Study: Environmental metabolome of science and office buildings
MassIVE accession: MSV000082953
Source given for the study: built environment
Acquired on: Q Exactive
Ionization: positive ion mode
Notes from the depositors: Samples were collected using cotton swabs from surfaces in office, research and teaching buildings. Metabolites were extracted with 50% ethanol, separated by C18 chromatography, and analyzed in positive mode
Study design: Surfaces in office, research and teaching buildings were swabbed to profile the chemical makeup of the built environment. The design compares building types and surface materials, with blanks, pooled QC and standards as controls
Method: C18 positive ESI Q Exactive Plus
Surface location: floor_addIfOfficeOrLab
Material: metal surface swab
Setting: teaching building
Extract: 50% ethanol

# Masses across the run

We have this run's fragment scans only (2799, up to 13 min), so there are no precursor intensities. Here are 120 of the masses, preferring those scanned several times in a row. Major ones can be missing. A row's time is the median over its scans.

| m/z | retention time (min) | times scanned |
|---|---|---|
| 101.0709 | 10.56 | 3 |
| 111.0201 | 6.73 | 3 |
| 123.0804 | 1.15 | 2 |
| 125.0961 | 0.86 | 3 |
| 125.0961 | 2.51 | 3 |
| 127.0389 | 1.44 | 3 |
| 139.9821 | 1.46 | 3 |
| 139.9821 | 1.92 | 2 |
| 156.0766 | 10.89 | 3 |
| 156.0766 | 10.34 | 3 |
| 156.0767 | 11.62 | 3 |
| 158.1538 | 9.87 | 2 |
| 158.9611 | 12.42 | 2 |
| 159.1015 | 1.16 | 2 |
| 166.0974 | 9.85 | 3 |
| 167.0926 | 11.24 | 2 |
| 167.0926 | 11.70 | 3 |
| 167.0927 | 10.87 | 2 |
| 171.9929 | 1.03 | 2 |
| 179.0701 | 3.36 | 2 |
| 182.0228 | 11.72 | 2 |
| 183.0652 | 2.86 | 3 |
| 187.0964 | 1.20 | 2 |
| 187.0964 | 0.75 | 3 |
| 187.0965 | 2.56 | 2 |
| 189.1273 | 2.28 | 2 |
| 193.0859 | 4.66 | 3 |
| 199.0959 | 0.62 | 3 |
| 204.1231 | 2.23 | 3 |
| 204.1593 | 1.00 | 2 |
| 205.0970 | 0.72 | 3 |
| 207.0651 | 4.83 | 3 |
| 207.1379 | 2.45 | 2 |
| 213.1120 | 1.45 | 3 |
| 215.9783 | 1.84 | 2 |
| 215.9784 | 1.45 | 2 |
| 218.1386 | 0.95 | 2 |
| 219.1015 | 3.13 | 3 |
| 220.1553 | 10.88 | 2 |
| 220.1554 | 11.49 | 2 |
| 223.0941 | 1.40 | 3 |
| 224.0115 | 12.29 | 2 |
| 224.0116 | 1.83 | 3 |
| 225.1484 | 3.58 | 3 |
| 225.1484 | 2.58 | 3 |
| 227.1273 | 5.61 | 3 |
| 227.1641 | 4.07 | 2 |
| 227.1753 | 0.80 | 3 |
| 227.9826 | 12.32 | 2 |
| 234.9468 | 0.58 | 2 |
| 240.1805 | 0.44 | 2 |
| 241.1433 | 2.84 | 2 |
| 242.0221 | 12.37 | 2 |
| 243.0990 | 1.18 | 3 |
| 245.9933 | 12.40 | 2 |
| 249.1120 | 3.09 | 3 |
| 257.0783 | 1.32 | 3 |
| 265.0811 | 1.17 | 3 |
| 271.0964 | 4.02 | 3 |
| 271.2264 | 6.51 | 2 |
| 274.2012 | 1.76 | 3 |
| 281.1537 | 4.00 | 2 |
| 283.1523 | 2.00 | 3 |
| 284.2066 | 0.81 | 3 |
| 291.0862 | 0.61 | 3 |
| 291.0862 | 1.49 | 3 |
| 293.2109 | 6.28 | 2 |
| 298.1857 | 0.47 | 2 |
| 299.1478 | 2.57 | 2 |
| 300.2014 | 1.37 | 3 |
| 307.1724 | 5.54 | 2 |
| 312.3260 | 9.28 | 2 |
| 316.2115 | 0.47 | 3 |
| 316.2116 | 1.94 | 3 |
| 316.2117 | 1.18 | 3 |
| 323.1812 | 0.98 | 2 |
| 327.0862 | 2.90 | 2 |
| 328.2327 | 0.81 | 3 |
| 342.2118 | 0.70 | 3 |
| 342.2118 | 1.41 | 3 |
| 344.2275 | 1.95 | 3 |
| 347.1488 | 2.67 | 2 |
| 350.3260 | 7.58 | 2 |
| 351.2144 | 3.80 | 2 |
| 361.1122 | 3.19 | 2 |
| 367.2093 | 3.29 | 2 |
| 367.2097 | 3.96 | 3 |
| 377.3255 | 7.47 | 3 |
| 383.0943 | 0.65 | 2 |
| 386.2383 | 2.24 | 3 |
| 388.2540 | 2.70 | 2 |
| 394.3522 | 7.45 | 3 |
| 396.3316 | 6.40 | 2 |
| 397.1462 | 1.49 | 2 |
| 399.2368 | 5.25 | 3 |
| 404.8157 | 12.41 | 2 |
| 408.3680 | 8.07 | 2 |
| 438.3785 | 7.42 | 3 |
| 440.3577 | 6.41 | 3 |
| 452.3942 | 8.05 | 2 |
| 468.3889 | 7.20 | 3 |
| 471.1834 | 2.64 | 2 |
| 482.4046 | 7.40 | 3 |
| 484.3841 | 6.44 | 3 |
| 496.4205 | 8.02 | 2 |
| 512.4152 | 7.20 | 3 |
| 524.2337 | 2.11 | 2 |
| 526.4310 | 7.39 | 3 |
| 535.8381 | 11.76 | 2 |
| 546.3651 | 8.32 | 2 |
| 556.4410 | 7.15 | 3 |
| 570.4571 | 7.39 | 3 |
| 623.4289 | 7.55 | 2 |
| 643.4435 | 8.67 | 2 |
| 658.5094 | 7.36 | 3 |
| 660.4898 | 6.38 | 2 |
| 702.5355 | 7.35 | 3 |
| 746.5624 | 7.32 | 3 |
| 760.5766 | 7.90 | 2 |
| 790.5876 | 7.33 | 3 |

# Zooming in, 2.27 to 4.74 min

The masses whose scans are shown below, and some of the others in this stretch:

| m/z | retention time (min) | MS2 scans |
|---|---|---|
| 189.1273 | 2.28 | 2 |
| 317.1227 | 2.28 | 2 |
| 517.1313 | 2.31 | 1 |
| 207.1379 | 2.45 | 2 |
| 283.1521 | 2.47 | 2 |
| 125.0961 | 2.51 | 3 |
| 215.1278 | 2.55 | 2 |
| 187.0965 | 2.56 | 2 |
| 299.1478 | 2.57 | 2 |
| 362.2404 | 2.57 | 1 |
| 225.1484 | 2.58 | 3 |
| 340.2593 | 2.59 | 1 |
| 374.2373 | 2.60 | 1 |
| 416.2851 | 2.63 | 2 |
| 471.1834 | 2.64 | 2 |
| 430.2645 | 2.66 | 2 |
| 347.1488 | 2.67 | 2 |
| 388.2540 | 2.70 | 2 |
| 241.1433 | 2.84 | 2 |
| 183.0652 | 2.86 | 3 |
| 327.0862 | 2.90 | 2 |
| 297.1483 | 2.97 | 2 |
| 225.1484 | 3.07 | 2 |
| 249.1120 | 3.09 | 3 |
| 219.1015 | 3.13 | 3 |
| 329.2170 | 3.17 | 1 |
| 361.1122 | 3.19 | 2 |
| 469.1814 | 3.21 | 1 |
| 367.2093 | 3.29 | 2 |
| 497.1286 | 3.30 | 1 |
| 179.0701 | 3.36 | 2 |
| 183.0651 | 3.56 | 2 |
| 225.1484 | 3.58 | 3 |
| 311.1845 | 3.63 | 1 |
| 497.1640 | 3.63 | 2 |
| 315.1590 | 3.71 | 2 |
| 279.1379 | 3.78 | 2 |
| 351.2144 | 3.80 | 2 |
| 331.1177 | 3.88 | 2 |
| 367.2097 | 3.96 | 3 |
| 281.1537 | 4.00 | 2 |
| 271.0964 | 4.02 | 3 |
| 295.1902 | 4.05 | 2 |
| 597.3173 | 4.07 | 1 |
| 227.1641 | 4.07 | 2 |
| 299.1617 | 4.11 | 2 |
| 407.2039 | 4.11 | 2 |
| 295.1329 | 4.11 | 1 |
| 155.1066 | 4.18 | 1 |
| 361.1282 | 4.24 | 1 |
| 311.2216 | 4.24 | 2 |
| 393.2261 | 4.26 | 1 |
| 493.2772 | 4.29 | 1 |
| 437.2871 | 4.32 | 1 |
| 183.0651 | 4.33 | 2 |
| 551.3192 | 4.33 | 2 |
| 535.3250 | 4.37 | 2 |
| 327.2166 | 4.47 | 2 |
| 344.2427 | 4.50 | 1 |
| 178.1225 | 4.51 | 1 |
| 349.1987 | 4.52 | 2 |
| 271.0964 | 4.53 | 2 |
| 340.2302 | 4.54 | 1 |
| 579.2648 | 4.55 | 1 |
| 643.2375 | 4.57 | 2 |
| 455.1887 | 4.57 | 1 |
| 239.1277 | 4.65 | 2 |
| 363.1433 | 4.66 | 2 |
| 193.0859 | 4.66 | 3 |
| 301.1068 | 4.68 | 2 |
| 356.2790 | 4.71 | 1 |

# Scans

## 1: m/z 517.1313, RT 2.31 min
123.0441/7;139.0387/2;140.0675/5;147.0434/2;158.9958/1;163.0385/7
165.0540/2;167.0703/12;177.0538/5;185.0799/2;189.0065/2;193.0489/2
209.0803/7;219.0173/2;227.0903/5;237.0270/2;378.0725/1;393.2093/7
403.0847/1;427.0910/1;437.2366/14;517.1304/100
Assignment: Ion formula C20H30KO13+; adduct and structure open. This ion alone may not settle the call.
Annotated peaks: 517.1304 C20H30KO13+ (precursor); 403.0847 C11H24KO13+; 227.0903 C11H15O5+; 209.0803 C11H13O4+; 193.0489 C10H9O4+; 185.0799 C9H13O4+; 177.0538 C10H9O3+; 167.0703 C9H11O3+; 165.0540 C9H9O3+; 163.0385 C9H7O3+; 147.0434 C9H7O2+; 139.0387 C7H7O3+; 123.0441 C7H7O2+

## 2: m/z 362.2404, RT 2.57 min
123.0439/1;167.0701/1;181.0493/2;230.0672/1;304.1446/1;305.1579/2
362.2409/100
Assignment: Ion formula C18H33N3NaO3+; adduct and structure open. This ion alone may not settle the call.
Annotated peaks: 362.2409 C18H33N3NaO3+ (precursor); 167.0701 C9H11O3+; 123.0439 C7H7O2+

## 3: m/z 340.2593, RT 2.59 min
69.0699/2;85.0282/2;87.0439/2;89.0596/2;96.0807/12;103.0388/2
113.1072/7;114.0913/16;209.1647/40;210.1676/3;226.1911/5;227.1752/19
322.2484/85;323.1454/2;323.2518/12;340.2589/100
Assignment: Likely O=C1CCCCCNC(=O)CCCCCNC(=O)CCCCCN1 (C18H33N3O3, [M+H]+).
Possible structures for C18H33N3O3 [M+H]+ (probability): O=C1CCCCCNC(=O)CCCCCNC(=O)CCCCCN1, p=0.74; none of these, p=0.26
Annotated peaks: 340.2589 C18H34N3O3+ (precursor); 322.2484 C18H32N3O2+ loss of H2O; 227.1752 C12H23N2O2+; 226.1911 C12H24N3O+; 209.1647 C12H21N2O+; 114.0913 C6H12NO+; 113.1072 C6H13N2+; 96.0807 C6H10N+

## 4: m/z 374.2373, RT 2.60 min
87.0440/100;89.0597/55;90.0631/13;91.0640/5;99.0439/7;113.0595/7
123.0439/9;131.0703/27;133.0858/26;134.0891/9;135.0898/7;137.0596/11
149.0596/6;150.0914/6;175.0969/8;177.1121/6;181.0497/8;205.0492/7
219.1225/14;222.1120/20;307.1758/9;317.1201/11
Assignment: Small ions: 150.0914 C9H12NO+, 133.0858 C6H13O3+, 131.0703 C6H11O3+, 123.0439 C7H7O2+, 113.0595 C6H9O2+, 99.0439 C5H7O2+, 89.0597 C4H9O2+, 87.0440 C4H7O2+.

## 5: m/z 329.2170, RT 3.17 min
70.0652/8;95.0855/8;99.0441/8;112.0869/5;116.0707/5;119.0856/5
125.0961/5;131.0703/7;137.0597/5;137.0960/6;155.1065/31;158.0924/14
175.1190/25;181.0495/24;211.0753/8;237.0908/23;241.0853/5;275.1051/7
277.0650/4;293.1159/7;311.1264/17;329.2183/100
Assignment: Tentative composition C15H29N4O4+. A better scan would help confirm this.
Annotated peaks: 329.2183 C15H29N4O4+ (precursor); 181.0495 C9H9O4+; 175.1190 C6H15N4O2+; 158.0924 C6H12N3O2+; 155.1065 C9H15O2+; 137.0960 C9H13O+; 137.0597 C8H9O2+; 131.0703 C6H11O3+; 125.0961 C8H13O+; 119.0856 C9H11+; 116.0707 C5H10NO2+; 112.0869 C5H10N3+; 99.0441 C5H7O2+; 95.0855 C7H11+; 70.0652 C4H8N+

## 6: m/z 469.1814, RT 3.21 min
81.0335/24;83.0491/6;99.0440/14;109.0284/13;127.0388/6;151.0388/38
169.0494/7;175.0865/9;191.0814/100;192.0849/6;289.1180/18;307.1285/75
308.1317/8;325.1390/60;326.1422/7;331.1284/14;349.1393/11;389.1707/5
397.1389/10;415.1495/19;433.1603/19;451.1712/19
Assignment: Tentative composition C21H29N2O10+. A better scan would help confirm this.
Annotated peaks: 451.1712 C21H27N2O9+ loss of H2O; 433.1603 C21H25N2O8+ loss of 2 H2O; 415.1495 C21H23N2O7+ loss of 3 H2O; 397.1389 C21H21N2O6+; 389.1707 C20H25N2O6+ loss of CH4O4; 349.1393 C17H21N2O6+; 331.1284 C17H19N2O5+; 325.1390 C15H21N2O6+; 307.1285 C15H19N2O5+; 289.1180 C15H17N2O4+; 191.0814 C10H11N2O2+; 175.0865 C10H11N2O+; 169.0494 C8H9O4+; 151.0388 C8H7O3+; 127.0388 C6H7O3+; 109.0284 C6H5O2+; 99.0440 C5H7O2+; 83.0491 C5H7O+; 81.0335 C5H5O+

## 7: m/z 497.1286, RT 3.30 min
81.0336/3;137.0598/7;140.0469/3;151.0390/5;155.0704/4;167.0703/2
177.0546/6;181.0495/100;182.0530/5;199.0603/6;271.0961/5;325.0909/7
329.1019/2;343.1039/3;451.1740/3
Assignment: Likely formula C22H24O13 ([M+H]+, ion C22H25O13+).
Possible structures for C22H24O13 [M+H]+ (probability): COc1cc(C(=O)OCC2OC(Oc3ccc(O)c(C(=O)O)c3)C(O)C(O)C2O)cc(OC)c1O, p=0.26; none of these, p=0.74
Annotated peaks: 325.0909 C15H17O8+; 271.0961 C16H15O4+; 199.0603 C9H11O5+; 181.0495 C9H9O4+; 177.0546 C10H9O3+; 151.0390 C8H7O3+; 137.0598 C8H9O2+

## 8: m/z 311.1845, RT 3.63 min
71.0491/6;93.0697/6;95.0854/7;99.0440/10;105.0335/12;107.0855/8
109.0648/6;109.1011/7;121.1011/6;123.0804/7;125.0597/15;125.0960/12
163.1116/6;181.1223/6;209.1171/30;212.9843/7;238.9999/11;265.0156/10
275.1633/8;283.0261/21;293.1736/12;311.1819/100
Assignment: Losses from the precursor: H2O to 293.1736, 2 H2O to 275.1633. Small ions: 163.1116 C11H15O+, 125.0960 C8H13O+, 125.0597 C7H9O2+, 123.0804 C8H11O+, 121.1011 C9H13+, 109.1011 C8H13+, 109.0648 C7H9O+, 107.0855 C8H11+, 99.0440 C5H7O2+, 95.0854 C7H11+, 93.0697 C7H9+, 71.0491 C4H7O+.

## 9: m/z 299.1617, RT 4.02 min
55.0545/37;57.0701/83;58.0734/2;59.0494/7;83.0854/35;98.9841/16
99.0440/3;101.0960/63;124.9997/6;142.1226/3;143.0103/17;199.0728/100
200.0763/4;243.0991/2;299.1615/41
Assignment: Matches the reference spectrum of Bis(2-butoxyethyl) hydrogen phosphate. Formula C12H27O6P, ion [M+H]+, structure CCCCOCCOP(=O)(O)OCCOCCCC.
Annotated peaks: 299.1615 C12H28O6P+ (precursor); 199.0728 C6H16O5P+; 143.0103 C2H8O5P+; 101.0960 C6H13O+; 98.9841 H4O4P+; 83.0854 C6H11+; 59.0494 C3H7O+; 57.0701 C4H9+; 55.0545 C4H7+

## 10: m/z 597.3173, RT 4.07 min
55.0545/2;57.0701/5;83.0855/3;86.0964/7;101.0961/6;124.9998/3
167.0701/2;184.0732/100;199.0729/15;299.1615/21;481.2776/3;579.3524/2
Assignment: Elutes with scan 9, and the two masses fit one molecule, C12H27O6P, as [M+H]+ there and [2M+H]+ here. Without that clue: Small ions: 101.0961 C6H13O+, 86.0964 C5H12N+, 57.0701 C4H9+.

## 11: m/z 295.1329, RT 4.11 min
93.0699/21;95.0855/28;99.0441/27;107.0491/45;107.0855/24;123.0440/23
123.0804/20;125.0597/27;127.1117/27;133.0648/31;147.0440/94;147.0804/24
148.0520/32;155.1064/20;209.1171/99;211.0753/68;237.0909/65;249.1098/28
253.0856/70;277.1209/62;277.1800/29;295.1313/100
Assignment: Ion formula C19H19O3+; adduct and structure open.
Annotated peaks: 295.1313 C19H19O3+ (precursor); 253.0856 C16H13O3+ loss of C3H6; 237.0909 C16H13O2+ loss of C3H6O; 211.0753 C14H11O2+ loss of C5H8O; 148.0520 C9H8O2+•; 147.0804 C10H11O+; 147.0440 C9H7O2+; 133.0648 C9H9O+; 125.0597 C7H9O2+; 123.0804 C8H11O+; 123.0440 C7H7O2+; 107.0855 C8H11+; 107.0491 C7H7O+; 99.0441 C5H7O2+; 95.0855 C7H11+; 93.0699 C7H9+

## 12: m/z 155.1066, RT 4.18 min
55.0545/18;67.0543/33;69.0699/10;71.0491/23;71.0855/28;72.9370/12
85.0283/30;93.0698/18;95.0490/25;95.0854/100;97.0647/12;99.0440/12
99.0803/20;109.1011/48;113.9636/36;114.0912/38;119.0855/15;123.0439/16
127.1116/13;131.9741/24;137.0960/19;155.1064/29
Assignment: Likely formula C9H14O2 ([M+H]+, ion C9H15O2+).
Possible structures for C9H14O2 [M+H]+ (probability): 5-pent-1-enyloxolan-2-one, CCCC=CC1CCC(=O)O1, p=0.09; none of these, p=0.91
Annotated peaks: 155.1064 C9H15O2+ (precursor); 137.0960 C9H13O+ loss of H2O; 127.1116 C8H15O+ loss of CO; 119.0855 C9H11+ loss of 2 H2O; 109.1011 C8H13+ loss of CH2O2; 99.0803 C6H11O+ loss of C3H4O; 99.0440 C5H7O2+ loss of C4H8; 97.0647 C6H9O+ loss of C3H6O; 95.0854 C7H11+ loss of C2H4O2; 95.0490 C6H7O+ loss of C3H8O; 93.0698 C7H9+ loss of C2H6O2; 85.0283 C4H5O2+ loss of C5H10; 71.0855 C5H11+ loss of C4H4O2; 71.0491 C4H7O+ loss of C5H8O; 69.0699 C5H9+ loss of C4H6O2; 67.0543 C5H7+ loss of C4H8O2; 55.0545 C4H7+

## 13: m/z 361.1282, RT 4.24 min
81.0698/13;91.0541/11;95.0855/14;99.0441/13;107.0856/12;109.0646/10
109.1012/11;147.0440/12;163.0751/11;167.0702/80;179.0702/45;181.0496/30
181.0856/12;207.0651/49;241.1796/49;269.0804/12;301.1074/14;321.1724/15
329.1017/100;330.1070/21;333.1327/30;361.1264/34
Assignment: Likely formula C19H20O7 ([M+H]+, ion C19H21O7+).
Annotated peaks: 361.1264 C19H21O7+ (precursor); 333.1327 C18H21O6+ loss of CO; 329.1017 C18H17O6+ loss of CH4O; 301.1074 C17H17O5+ loss of C2H4O2; 269.0804 C16H13O4+ loss of C3H8O3; 207.0651 C11H11O4+; 181.0856 C10H13O3+; 181.0496 C9H9O4+; 179.0702 C10H11O3+; 167.0702 C9H11O3+; 163.0751 C10H11O2+; 147.0440 C9H7O2+; 109.1012 C8H13+; 109.0646 C7H9O+; 107.0856 C8H11+; 99.0441 C5H7O2+; 95.0855 C7H11+; 91.0541 C7H7+; 81.0698 C6H9+

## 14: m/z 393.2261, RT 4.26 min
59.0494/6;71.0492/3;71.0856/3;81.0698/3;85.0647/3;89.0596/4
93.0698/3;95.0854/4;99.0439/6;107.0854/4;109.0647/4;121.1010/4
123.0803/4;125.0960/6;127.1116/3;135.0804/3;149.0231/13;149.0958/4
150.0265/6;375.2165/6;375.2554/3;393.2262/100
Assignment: Tentative composition C22H33O6+. A better scan would help confirm this.
Annotated peaks: 393.2262 C22H33O6+ (precursor); 375.2165 C22H31O5+ loss of H2O; 149.0958 C10H13O+; 149.0231 C8H5O3+; 135.0804 C9H11O+; 127.1116 C8H15O+; 125.0960 C8H13O+; 123.0803 C8H11O+; 121.1010 C9H13+; 109.0647 C7H9O+; 107.0854 C8H11+; 99.0439 C5H7O2+; 95.0854 C7H11+; 93.0698 C7H9+; 85.0647 C5H9O+; 81.0698 C6H9+; 71.0856 C5H11+; 71.0492 C4H7O+; 59.0494 C3H7O+

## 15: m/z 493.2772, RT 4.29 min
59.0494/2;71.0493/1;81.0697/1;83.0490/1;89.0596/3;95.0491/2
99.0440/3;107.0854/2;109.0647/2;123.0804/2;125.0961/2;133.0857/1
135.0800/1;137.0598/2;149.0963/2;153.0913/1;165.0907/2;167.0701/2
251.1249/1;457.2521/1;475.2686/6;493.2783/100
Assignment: Likely formula C25H42O8 ([M+Na]+, ion C25H42NaO8+). A better scan would help confirm this.
Possible structures for C25H42O8 [M+Na]+ (probability): ciguatoxin IJKLM ring fragment, CC1CC(CO)C(O)OC2CC3OC4C(C)C(C)C5(CCCO5)OC4C(O)C(C)C3OC2C1, p=0.17; COC1C(C)OC(C)(CC(C)C=CC=C(C)C2OC(CC(=O)O)CC(O)C2(C)O)C(O)C1C, p=0.04; none of these, p=0.79
Annotated peaks: 493.2783 C25H42NaO8+ (precursor); 251.1249 C12H20NaO4+; 167.0701 C9H11O3+; 165.0907 C10H13O2+; 153.0913 C9H13O2+; 149.0963 C10H13O+; 137.0598 C8H9O2+; 135.0800 C9H11O+; 133.0857 C6H13O3+; 125.0961 C8H13O+; 123.0804 C8H11O+; 109.0647 C7H9O+; 107.0854 C8H11+; 99.0440 C5H7O2+; 95.0491 C6H7O+; 89.0596 C4H9O2+; 83.0490 C5H7O+; 81.0697 C6H9+; 71.0493 C4H7O+; 59.0494 C3H7O+

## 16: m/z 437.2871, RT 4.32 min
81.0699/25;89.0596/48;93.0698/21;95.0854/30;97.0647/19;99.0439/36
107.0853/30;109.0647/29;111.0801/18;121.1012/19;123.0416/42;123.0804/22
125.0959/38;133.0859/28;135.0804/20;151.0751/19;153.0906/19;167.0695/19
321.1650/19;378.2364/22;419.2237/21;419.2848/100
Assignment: Small ions: 135.0804 C9H11O+, 133.0859 C6H13O3+, 125.0959 C8H13O+, 123.0804 C8H11O+, 121.1012 C9H13+, 111.0801 C7H11O+, 109.0647 C7H9O+, 107.0853 C8H11+, 99.0439 C5H7O2+, 97.0647 C6H9O+, 95.0854 C7H11+, 93.0698 C7H9+, 89.0596 C4H9O2+, 81.0699 C6H9+.

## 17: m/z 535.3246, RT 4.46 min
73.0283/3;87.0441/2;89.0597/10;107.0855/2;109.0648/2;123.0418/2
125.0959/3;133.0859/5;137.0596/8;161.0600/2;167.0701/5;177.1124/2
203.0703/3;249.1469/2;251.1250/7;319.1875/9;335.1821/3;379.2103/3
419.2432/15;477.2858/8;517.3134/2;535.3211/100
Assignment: Losses from the precursor: H2O to 517.3134. Small ions: 133.0859 C6H13O3+, 125.0959 C8H13O+, 109.0648 C7H9O+, 107.0855 C8H11+, 89.0597 C4H9O2+, 87.0441 C4H7O2+, 73.0283 C3H5O2+.

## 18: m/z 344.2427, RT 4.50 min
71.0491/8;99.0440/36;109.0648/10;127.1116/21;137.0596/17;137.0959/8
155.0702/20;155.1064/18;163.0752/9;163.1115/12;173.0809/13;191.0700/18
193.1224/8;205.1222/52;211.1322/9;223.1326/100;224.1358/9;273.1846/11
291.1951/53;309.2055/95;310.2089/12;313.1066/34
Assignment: Likely formula C18H30O5 ([M+NH4]+, ion C18H34NO5+).
Annotated peaks: 309.2055 C18H29O4+ loss of H2O + NH3; 291.1951 C18H27O3+ loss of 2 H2O + NH3; 273.1846 C18H25O2+; 211.1322 C12H19O3+; 173.0809 C8H13O4+; 163.1115 C11H15O+; 163.0752 C10H11O2+; 155.1064 C9H15O2+; 155.0702 C8H11O3+; 137.0959 C9H13O+; 137.0596 C8H9O2+; 127.1116 C8H15O+; 109.0648 C7H9O+; 99.0440 C5H7O2+; 71.0491 C4H7O+

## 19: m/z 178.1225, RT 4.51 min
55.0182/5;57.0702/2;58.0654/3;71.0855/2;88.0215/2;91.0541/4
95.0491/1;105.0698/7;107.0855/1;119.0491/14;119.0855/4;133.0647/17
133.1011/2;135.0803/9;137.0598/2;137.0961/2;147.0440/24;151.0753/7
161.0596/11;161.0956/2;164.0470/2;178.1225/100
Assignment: Ion formula C11H16NO+; adduct and structure open.
Annotated peaks: 178.1225 C11H16NO+ (precursor); 161.0956 C11H13O+ loss of NH3; 137.0961 C9H13O+ loss of C2H3N; 135.0803 C9H11O+ loss of C2H5N; 133.1011 C10H13+ loss of CH3NO; 133.0647 C9H9O+ loss of C2H7N; 119.0855 C9H11+ loss of C2H5NO; 119.0491 C8H7O+ loss of C3H9N; 107.0855 C8H11+ loss of C3H5NO; 105.0698 C8H9+ loss of C3H7NO; 95.0491 C6H7O+ loss of C5H9N; 91.0541 C7H7+ loss of C4H9NO; 71.0855 C5H11+; 58.0654 C3H8N+; 57.0702 C4H9+; 55.0182 C3H3O+

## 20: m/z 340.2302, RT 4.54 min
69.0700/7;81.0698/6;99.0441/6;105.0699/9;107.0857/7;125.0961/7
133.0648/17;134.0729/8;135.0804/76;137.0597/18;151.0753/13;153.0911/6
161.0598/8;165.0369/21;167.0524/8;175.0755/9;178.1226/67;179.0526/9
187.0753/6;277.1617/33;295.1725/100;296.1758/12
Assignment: Likely formula C19H33NO2S ([M+H]+, ion C19H34NO2S+).
Annotated peaks: 295.1725 C17H27O2S+ loss of C2H7N; 277.1617 C17H25OS+; 179.0526 C10H11OS+; 178.1226 C11H16NO+; 175.0755 C11H11O2+; 167.0524 C9H11OS+; 165.0369 C9H9OS+; 161.0598 C10H9O2+; 153.0911 C9H13O2+; 151.0753 C9H11O2+; 137.0597 C8H9O2+; 135.0804 C9H11O+; 133.0648 C9H9O+; 125.0961 C8H13O+; 107.0857 C8H11+; 105.0699 C8H9+; 99.0441 C5H7O2+; 81.0698 C6H9+; 69.0700 C5H9+

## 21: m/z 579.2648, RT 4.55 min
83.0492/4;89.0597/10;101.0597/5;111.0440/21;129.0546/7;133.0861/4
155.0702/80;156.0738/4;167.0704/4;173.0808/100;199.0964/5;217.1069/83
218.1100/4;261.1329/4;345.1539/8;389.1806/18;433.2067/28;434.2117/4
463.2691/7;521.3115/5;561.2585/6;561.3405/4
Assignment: Likely formula C26H42O14 ([M+H]+, ion C26H43O14+).
Possible structures for C26H42O14 [M+H]+ (probability): O=C(O)CCCCC(=O)OCCOCCOC(=O)CCCCC(=O)OCCOCCOC(=O)CCCCC(=O)O (in silico), p=0.18; none of these, p=0.82
Annotated peaks: 433.2067 C20H33O10+; 389.1806 C18H29O9+; 345.1539 C16H25O8+; 261.1329 C12H21O6+; 217.1069 C10H17O5+; 199.0964 C10H15O4+; 173.0808 C8H13O4+; 167.0704 C9H11O3+; 155.0702 C8H11O3+; 129.0546 C6H9O3+; 111.0440 C6H7O2+; 101.0597 C5H9O2+; 89.0597 C4H9O2+

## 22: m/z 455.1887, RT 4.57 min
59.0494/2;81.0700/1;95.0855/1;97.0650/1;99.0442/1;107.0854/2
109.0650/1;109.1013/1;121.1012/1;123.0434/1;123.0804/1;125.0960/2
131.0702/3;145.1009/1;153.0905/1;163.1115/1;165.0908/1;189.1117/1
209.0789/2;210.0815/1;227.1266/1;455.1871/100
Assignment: Small ions: 163.1115 C11H15O+, 145.1009 C11H13+, 131.0702 C6H11O3+, 125.0960 C8H13O+, 123.0804 C8H11O+, 121.1012 C9H13+, 109.1013 C8H13+, 109.0650 C7H9O+, 107.0854 C8H11+, 99.0442 C5H7O2+, 97.0650 C6H9O+, 95.0855 C7H11+, 81.0700 C6H9+, 59.0494 C3H7O+. Candidate ion formulas, none certain: C20H32NaO10+ 0.32.

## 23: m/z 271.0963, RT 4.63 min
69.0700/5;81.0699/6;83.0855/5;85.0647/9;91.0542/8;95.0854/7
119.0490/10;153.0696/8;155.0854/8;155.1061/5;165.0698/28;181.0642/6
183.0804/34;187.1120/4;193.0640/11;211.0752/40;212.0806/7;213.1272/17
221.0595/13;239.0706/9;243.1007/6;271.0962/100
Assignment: Likely formula C16H14O4 ([M+H]+, ion C16H15O4+).
Possible structures for C16H14O4 [M+H]+ (probability): COc1cc(C=Cc2ccc(O)c(C=O)c2)ccc1O, p=0.06; COc1cc(C=Cc2ccc(O)cc2)cc(C=O)c1O (in silico), p=0.05; none of these, p=0.89
Annotated peaks: 271.0962 C16H15O4+ (precursor); 243.1007 C15H15O3+ loss of CO; 239.0706 C15H11O3+ loss of CH4O; 221.0595 C15H9O2+; 211.0752 C14H11O2+ loss of C2H4O2; 193.0640 C14H9O+ loss of C2H6O3; 187.1120 C13H15O+ loss of C3O3; 183.0804 C13H11O+ loss of C3H4O3; 181.0642 C13H9O+ loss of C3H6O3; 165.0698 C13H9+; 155.0854 C12H11+; 153.0696 C12H9+; 119.0490 C8H7O+; 91.0542 C7H7+; 85.0647 C5H9O+; 81.0699 C6H9+; 69.0700 C5H9+

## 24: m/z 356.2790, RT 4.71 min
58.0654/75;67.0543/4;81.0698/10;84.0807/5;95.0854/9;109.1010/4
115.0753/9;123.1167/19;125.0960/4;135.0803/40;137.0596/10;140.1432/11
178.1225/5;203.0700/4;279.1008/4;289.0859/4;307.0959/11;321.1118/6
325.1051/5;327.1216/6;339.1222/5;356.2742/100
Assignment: Candidate ion formulas, none certain: C20H38NO4+ 0.67. Under C20H38NO4+: assigned product ions: 178.1225 C11H16NO+, 137.0596 C8H9O2+, 135.0803 C9H11O+, 125.0960 C8H13O+, 123.1167 C9H15+, 115.0753 C6H11O2+, 109.1010 C8H13+, 95.0854 C7H11+, 81.0698 C6H9+, 67.0543 C5H7+.

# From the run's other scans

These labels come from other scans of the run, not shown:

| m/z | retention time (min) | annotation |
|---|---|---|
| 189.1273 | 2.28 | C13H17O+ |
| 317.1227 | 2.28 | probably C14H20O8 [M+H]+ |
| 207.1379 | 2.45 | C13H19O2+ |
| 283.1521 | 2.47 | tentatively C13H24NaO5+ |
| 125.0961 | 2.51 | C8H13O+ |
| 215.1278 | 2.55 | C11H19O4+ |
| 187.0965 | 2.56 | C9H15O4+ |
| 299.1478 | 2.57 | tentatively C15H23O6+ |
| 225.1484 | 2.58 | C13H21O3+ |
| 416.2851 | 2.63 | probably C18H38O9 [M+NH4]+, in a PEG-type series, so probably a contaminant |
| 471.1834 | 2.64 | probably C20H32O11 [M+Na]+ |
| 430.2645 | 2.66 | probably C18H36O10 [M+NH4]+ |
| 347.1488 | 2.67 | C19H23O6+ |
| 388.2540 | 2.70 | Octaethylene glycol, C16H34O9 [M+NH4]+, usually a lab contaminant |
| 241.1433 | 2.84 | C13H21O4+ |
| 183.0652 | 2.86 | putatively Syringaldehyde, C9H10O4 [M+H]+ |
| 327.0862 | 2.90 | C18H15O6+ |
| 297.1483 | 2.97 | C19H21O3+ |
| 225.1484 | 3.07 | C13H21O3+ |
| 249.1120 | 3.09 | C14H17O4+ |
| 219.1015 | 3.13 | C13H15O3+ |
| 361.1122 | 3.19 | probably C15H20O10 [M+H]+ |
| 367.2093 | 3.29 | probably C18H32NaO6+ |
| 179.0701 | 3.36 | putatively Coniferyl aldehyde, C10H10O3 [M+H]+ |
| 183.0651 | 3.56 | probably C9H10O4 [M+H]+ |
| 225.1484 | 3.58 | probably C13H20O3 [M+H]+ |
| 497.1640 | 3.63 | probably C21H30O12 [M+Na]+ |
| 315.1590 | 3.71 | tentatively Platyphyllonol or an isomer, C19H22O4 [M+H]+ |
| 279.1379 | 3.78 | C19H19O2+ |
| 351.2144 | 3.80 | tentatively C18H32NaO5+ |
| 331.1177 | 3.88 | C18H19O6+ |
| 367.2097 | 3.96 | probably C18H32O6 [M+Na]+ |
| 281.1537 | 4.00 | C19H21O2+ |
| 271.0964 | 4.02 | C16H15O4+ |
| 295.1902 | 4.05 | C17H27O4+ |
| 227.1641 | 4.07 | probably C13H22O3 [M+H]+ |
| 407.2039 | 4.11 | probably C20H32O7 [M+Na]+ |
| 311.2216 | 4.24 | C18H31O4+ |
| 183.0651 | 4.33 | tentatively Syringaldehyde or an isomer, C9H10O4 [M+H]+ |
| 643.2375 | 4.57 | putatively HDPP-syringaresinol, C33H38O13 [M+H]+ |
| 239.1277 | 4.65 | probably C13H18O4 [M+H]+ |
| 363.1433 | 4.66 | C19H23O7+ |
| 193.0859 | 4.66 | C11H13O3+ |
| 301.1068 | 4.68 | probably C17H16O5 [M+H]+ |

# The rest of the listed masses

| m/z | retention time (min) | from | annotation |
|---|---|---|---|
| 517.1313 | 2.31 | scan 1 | probably C20H30KO13+ |
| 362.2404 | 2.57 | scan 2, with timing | probably [M+Na]+ of the molecule that gives 340.2593 (likely O=C1CCCCCNC(=O)CCCCCNC(=O)CCCCCN1), usually a lab contaminant |
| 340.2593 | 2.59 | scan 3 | likely O=C1CCCCCNC(=O)CCCCCNC(=O)CCCCCN1, C18H33N3O3 [M+H]+, usually a lab contaminant |
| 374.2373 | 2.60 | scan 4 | unlabelled |
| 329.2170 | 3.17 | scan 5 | tentatively C15H29N4O4+ |
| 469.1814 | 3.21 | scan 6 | tentatively C21H29N2O10+ |
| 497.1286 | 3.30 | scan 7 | probably C22H24O13 [M+H]+ |
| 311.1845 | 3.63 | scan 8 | unlabelled |
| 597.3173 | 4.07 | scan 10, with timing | probably [2M+H]+ of the molecule that gives 299.1617 (putatively Bis(2-butoxyethyl) hydrogen phosphate), usually a lab contaminant |
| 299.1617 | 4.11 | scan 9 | putatively Bis(2-butoxyethyl) hydrogen phosphate, C12H27O6P [M+H]+, usually a lab contaminant |
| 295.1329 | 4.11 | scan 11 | C19H19O3+ |
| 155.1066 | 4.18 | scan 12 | probably C9H14O2 [M+H]+ |
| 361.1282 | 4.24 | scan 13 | probably C19H20O7 [M+H]+ |
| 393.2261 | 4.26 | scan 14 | tentatively C22H33O6+ |
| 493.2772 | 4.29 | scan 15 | probably C25H42O8 [M+Na]+ |
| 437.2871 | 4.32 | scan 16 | unlabelled |
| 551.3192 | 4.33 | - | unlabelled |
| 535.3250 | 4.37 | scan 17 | unlabelled |
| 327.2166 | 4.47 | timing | probably [M+H]+ of the molecule that gives 344.2427 (C18H30O5) |
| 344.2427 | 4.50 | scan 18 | probably C18H30O5 [M+NH4]+ |
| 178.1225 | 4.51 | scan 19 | C11H16NO+ |
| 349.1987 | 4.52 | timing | probably [M+Na]+ of the molecule that gives 344.2427 (C18H30O5) |
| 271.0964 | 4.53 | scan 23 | probably C16H14O4 [M+H]+ |
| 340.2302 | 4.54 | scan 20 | probably C19H33NO2S [M+H]+ |
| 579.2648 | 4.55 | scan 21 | probably C26H42O14 [M+H]+ |
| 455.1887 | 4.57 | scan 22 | unlabelled |
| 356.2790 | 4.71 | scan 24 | unlabelled |

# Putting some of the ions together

- At 2.59 min, 2 masses probably come from one molecule, likely O=C1CCCCCNC(=O)CCCCCNC(=O)CCCCCN1 (C18H33N3O3), usually a lab contaminant: 340.2593 [M+H]+ and 362.2404 [M+Na]+.
- At 4.11 min, 2 masses probably come from one molecule, putatively Bis(2-butoxyethyl) hydrogen phosphate (C12H27O6P), usually a lab contaminant: 299.1617 [M+H]+ and 597.3173 [2M+H]+.
- At 4.50 min, 3 masses probably come from one molecule, C18H30O5: 344.2427 [M+NH4]+, 327.2166 [M+H]+ and 349.1987 [M+Na]+.